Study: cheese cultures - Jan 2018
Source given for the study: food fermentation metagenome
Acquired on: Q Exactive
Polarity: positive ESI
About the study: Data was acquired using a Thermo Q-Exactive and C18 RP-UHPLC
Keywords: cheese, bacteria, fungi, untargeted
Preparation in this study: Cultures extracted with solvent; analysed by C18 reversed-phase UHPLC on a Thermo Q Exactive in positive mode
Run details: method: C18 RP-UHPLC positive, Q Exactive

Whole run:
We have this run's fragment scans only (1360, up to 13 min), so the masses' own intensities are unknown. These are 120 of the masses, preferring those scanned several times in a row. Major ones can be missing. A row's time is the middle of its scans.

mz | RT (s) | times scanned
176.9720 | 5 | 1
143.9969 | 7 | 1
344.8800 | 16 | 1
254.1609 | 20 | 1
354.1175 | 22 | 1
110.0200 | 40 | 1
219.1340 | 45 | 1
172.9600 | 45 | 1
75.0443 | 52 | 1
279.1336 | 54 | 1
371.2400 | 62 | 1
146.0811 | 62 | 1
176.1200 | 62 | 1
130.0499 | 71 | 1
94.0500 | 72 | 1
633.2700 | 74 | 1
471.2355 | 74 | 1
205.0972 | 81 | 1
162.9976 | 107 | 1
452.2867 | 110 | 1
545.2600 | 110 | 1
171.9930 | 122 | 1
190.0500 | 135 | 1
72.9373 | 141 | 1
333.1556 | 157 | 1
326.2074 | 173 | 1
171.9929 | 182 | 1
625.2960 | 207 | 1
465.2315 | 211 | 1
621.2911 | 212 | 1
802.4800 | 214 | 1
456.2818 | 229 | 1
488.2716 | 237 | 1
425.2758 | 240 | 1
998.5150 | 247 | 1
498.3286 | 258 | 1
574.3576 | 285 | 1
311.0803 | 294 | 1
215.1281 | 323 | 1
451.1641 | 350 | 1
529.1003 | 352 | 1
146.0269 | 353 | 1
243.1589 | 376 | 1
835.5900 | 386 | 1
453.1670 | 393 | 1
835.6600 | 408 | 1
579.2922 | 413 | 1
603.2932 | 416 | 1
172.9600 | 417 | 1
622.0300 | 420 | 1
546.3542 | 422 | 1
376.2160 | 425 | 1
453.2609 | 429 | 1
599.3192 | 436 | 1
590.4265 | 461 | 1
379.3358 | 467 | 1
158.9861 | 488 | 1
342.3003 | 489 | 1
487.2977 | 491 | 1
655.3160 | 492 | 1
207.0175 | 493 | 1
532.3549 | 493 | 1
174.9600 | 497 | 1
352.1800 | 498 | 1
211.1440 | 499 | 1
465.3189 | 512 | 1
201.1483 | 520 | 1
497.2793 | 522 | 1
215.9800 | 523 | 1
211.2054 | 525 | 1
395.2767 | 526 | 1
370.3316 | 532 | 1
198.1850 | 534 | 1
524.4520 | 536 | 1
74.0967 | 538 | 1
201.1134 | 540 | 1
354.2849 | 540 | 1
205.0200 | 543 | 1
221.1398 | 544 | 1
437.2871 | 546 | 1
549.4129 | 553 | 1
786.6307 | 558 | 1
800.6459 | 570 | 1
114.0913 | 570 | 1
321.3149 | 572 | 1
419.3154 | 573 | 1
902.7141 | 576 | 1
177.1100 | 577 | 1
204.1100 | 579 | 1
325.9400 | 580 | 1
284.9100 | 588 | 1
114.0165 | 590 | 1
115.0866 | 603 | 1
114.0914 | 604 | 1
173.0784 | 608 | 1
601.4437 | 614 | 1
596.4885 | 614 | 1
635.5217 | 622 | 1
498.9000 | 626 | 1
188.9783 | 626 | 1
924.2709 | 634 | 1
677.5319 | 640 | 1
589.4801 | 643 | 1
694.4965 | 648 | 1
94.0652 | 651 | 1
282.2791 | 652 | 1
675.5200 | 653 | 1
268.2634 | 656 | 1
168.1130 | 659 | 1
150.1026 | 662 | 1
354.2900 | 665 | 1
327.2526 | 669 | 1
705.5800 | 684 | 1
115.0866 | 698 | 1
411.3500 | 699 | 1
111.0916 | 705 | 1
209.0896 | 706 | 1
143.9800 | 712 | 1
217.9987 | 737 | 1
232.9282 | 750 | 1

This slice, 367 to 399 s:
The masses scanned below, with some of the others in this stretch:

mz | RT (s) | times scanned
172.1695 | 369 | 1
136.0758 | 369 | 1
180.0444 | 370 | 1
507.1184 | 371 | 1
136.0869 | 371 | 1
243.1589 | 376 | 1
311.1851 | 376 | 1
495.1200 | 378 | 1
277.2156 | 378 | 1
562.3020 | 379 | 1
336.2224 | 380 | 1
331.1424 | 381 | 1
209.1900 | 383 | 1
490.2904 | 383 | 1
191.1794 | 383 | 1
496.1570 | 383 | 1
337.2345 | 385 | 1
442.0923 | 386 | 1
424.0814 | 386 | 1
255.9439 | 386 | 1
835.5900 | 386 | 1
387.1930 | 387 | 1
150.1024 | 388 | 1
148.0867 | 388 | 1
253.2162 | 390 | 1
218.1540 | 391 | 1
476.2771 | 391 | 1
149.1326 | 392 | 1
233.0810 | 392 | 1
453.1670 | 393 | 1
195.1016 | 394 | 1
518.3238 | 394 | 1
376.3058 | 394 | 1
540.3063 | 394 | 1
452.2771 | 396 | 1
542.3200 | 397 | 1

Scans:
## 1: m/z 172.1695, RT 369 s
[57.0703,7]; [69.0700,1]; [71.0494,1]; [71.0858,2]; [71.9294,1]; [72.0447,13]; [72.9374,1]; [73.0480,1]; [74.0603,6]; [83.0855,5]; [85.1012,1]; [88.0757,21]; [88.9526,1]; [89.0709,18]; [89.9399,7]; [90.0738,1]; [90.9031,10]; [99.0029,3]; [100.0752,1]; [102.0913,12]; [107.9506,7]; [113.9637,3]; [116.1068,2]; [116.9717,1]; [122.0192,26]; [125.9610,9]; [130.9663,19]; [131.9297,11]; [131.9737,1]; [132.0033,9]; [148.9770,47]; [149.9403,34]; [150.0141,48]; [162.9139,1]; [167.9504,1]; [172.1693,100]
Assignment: Likely formula C10H21NO ([M+H]+, ion C10H22NO+). Some main peaks are unassigned, so the spectrum may be mixed.

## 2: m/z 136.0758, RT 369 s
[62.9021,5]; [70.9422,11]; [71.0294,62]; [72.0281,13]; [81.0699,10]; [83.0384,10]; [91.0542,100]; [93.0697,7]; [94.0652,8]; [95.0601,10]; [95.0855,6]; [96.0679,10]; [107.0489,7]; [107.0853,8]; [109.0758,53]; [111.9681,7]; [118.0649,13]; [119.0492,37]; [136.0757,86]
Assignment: The ion is C8H10NO+.

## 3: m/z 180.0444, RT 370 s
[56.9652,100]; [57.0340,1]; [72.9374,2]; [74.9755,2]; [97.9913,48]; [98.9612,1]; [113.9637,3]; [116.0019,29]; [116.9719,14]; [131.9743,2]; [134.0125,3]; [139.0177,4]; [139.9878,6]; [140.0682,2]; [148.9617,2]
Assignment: Reads as calcium adduct ion (CaC6H10N3O+).

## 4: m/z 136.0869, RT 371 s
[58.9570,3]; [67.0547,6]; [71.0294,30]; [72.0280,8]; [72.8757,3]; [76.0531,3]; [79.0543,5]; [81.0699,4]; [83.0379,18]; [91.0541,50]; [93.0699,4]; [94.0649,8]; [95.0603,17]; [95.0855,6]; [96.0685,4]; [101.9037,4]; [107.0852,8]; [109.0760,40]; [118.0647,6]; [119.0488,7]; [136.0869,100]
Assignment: The ion is C7H10N3+.

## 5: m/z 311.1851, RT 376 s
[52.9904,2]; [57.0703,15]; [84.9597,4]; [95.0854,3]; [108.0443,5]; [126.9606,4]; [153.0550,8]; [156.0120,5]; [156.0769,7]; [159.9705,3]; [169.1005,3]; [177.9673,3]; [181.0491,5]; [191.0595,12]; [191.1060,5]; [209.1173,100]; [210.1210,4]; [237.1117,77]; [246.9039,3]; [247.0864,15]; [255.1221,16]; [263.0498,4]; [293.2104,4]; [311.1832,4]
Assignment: Likely formula C17H26O5 ([M+H]+, ion C17H27O5+).
Peak formulas, by exact mass:
  57.0703 C4H9+
  153.0550 C8H9O3+
  181.0491 C9H9O4+
  191.1060 C12H15O2+
  209.1173 C12H17O3+
  237.1117 C13H17O4+ (loss of C4H10O)
  255.1221 C13H19O5+ (loss of C4H8)
  311.1832 precursor

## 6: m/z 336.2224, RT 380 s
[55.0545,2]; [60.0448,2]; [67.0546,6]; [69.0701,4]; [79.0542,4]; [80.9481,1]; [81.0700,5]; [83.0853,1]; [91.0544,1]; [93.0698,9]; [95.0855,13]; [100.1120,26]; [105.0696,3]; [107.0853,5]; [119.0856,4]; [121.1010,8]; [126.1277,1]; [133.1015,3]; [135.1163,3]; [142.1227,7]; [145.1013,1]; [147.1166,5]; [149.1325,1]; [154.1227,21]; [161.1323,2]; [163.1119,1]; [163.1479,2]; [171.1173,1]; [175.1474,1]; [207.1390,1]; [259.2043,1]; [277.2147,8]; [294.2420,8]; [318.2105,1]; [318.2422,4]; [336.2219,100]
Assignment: Fragments with one fitting formula: 135.1163 C10H15+, 133.1015 C10H13+, 126.1277 C8H16N+, 121.1010 C9H13+, 119.0856 C9H11+, 107.0853 C8H11+, 105.0696 C8H9+, 100.1120 C6H14N+, 95.0855 C7H11+, 93.0698 C7H9+, 81.0700 C6H9+, 79.0542 C6H7+, 69.0701 C5H9+, 67.0546 C5H7+, 60.0448 C2H6NO+, 55.0545 C4H7+.

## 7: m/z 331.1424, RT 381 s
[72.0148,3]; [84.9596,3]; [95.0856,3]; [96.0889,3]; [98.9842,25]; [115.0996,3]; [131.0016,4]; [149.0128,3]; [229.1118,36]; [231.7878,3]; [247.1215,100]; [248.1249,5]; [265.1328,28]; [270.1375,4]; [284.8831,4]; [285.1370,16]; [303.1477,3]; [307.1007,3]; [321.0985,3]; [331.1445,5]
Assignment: Tentative formulas, best first: C12H29O6P2+, score 0.09. Losses from the precursor: CH2O2 to 285.1370.

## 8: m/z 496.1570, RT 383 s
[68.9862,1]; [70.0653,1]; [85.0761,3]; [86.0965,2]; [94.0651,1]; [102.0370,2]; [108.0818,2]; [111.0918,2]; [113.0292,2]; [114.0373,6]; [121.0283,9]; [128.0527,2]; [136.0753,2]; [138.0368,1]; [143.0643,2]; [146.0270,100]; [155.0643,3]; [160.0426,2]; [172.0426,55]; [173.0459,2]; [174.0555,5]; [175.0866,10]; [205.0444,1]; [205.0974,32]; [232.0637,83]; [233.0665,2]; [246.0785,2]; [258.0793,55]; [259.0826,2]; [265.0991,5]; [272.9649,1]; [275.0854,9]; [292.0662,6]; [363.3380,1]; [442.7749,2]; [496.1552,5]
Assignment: Tentative formulas, best first: C22H30N3O6S2+, score 0.09.

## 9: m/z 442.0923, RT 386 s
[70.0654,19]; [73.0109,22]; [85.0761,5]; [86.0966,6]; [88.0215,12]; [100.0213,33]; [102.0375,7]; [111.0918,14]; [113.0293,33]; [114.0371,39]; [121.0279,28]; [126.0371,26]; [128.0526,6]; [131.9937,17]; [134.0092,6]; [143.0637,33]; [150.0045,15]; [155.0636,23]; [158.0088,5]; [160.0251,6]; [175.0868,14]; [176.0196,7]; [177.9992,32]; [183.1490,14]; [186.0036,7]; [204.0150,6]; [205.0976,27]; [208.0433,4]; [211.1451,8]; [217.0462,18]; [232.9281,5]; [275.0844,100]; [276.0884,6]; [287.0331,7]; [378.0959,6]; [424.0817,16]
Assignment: Likely formula C18H23N3O4S3 ([M+H]+, ion C18H24N3O4S3+).
Peak formulas, by exact mass:
  70.0654 C4H8N+
  73.0109 C3H5S+
  85.0761 C4H9N2+
  86.0966 C5H12N+
  88.0215 C3H6NS+
  100.0213 C4H6NS+
  102.0375 C4H8NS+
  111.0918 C6H11N2+
  114.0371 C5H8NS+
  121.0279 C7H5O2+
  126.0371 C6H8NS+
  128.0526 C6H10NS+
  131.9937 C4H6NS2+
  134.0092 C4H8NS2+
  143.0637 C6H11N2S+
  150.0045 C4H8NOS2+
  155.0636 C7H11N2S+
  158.0088 C6H8NS2+
  160.0251 C6H10NS2+
  175.0868 C10H11N2O+
  176.0196 C6H10NOS2+
  177.9992 C5H8NO2S2+
  183.1490 C10H19N2O+
  186.0036 C7H8NOS2+
  204.0150 C7H10NO2S2+
  205.0976 C11H13N2O2+
  217.0462 C8H13N2OS2+
  275.0844 C14H15N2O2S+
  287.0331 C11H15N2OS3+
  424.0817 C18H22N3O3S3+ (loss of H2O)

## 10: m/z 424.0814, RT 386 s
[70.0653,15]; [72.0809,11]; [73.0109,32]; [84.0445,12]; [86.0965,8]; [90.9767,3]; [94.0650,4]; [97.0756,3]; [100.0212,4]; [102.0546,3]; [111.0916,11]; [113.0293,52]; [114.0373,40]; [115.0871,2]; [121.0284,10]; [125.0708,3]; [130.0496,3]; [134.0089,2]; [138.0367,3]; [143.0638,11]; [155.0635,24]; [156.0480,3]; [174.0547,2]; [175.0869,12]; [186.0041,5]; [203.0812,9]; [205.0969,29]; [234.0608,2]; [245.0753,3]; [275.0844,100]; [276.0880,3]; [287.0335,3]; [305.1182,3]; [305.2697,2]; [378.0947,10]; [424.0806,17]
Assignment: Appears at about the same time as scan 9, and together they fit one molecule, C18H23N3O4S3, as [M+H]+ there and [M+H-H2O]+ here. That would make the ion C18H22N3O3S3+.
Peak formulas, by exact mass:
  70.0653 C4H8N+
  72.0809 C4H10N+
  73.0109 C3H5S+
  84.0445 C4H6NO+
  86.0965 C5H12N+
  94.0650 C6H8N+
  111.0916 C6H11N2+
  114.0373 C5H8NS+
  121.0284 C7H5O2+
  143.0638 C6H11N2S+
  155.0635 C7H11N2S+
  175.0869 C10H11N2O+
  186.0041 C7H8NOS2+
  203.0812 C11H11N2O2+
  205.0969 C11H13N2O2+
  275.0844 C14H15N2O2S+
  378.0947 C17H20N3O3S2+ (loss of CH2S)
  424.0806 precursor

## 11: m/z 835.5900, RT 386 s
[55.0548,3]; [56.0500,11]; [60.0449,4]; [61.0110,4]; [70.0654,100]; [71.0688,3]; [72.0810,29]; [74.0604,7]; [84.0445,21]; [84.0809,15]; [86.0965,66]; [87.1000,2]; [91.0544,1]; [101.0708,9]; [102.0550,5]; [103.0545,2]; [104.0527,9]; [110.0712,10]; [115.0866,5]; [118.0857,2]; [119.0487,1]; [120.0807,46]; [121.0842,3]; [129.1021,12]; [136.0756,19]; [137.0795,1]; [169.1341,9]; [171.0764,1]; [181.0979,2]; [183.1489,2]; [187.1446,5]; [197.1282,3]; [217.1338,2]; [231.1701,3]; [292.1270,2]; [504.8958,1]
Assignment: Fragments with one fitting formula: 169.1341 C9H17N2O+, 136.0756 C8H10NO+, 129.1021 C6H13N2O+, 120.0807 C8H10N+, 110.0712 C5H8N3+, 102.0550 C4H8NO2+, 101.0708 C4H9N2O+, 86.0965 C5H12N+, 84.0809 C5H10N+, 84.0445 C4H6NO+, 74.0604 C3H8NO+, 72.0810 C4H10N+, 70.0654 C4H8N+, 56.0500 C3H6N+. Possible markers: 136.0756 (tyrosine immonium), 120.0807 (phenylalanine immonium), 86.0965 (leucine or isoleucine immonium).

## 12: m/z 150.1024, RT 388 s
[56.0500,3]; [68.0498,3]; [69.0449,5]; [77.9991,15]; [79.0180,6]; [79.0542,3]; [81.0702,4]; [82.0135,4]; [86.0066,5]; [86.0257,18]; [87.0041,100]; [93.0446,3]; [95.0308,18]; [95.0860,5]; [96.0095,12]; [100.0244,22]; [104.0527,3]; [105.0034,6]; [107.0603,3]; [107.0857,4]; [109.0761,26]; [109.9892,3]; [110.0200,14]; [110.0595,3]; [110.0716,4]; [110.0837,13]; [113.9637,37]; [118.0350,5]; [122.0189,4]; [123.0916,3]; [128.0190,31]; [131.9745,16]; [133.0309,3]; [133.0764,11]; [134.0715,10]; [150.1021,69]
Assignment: Tentative composition C8H12N3+. The call may need more than this one scan. Some main peaks are unassigned, so the spectrum may be mixed.

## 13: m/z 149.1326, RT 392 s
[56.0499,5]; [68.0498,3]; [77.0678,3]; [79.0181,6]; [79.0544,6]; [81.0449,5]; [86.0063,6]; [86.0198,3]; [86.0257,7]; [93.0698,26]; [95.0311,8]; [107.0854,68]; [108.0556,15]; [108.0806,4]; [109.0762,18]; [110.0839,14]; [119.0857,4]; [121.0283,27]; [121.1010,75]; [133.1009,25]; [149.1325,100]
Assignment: The ion is C11H17+. A better scan would help confirm this.
Peak formulas, by exact mass:
  79.0544 C6H7+ (loss of C5H10)
  93.0698 C7H9+ (loss of C4H8)
  107.0854 C8H11+ (loss of C3H6)
  119.0857 C9H11+ (loss of C2H6)
  121.1010 C9H13+ (loss of C2H4)
  133.1009 C10H13+ (loss of CH4)
  149.1325 precursor

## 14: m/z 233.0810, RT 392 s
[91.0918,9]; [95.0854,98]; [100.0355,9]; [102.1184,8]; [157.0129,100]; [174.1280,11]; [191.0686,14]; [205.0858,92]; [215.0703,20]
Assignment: Losses from the precursor: H2O to 215.0703, CO to 205.0858. Fragments with one fitting formula: 95.0854 C7H11+.

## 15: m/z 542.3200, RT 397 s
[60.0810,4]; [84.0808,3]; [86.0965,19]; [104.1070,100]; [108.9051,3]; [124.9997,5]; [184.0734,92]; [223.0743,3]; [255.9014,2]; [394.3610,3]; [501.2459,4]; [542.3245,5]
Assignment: Tentative formulas, best first: C26H50NNaO7P+, score 0.20. Fragments with one fitting formula: 104.1070 C5H14NO+, 86.0965 C5H12N+. Possible markers: 104.1070 (choline).

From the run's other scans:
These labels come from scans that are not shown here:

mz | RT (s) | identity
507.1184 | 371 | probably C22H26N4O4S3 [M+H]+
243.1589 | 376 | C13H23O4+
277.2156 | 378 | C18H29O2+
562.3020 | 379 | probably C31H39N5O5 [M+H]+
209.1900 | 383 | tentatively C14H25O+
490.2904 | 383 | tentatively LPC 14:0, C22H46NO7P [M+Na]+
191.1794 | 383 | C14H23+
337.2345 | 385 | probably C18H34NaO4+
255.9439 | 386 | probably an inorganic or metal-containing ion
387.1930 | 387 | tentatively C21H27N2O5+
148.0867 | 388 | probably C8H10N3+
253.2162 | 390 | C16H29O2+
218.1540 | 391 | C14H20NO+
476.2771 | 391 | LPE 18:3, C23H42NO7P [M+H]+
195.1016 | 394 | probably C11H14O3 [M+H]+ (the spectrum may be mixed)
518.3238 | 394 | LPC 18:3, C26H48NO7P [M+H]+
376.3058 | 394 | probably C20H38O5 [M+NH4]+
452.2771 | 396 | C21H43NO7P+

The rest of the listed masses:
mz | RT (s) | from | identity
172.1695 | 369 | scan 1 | probably C10H21NO [M+H]+ (the spectrum may be mixed)
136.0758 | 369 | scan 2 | probably C8H10NO+
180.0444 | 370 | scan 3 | probably a calcium adduct ion
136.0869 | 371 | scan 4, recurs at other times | probably C7H10N3+ (perhaps background, or a peak's tail)
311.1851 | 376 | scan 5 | probably C17H26O5 [M+H]+
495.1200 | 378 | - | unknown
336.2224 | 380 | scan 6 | unknown
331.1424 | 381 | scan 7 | unknown
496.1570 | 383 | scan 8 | unknown
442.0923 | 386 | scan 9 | probably C18H23N3O4S3 [M+H]+
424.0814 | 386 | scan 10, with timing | probably [M+H-H2O]+ of the molecule that gives 442.0923 (C18H23N3O4S3)
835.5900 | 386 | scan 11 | unknown
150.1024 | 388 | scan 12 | tentatively C8H12N3+ (the spectrum may be mixed)
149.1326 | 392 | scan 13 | probably C11H17+
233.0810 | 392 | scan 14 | unknown
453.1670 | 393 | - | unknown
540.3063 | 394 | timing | probably [M+Na]+ of the molecule that gives 518.3238 (LPC 18:3)
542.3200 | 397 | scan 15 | unknown

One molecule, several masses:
- At 386 s, 2 masses probably come from one molecule, C18H23N3O4S3: 442.0923 [M+H]+ and 424.0814 [M+H-H2O]+.
- At 394 s, 2 masses probably come from one molecule, LPC 18:3 (C26H48NO7P): 518.3238 [M+H]+ and 540.3063 [M+Na]+.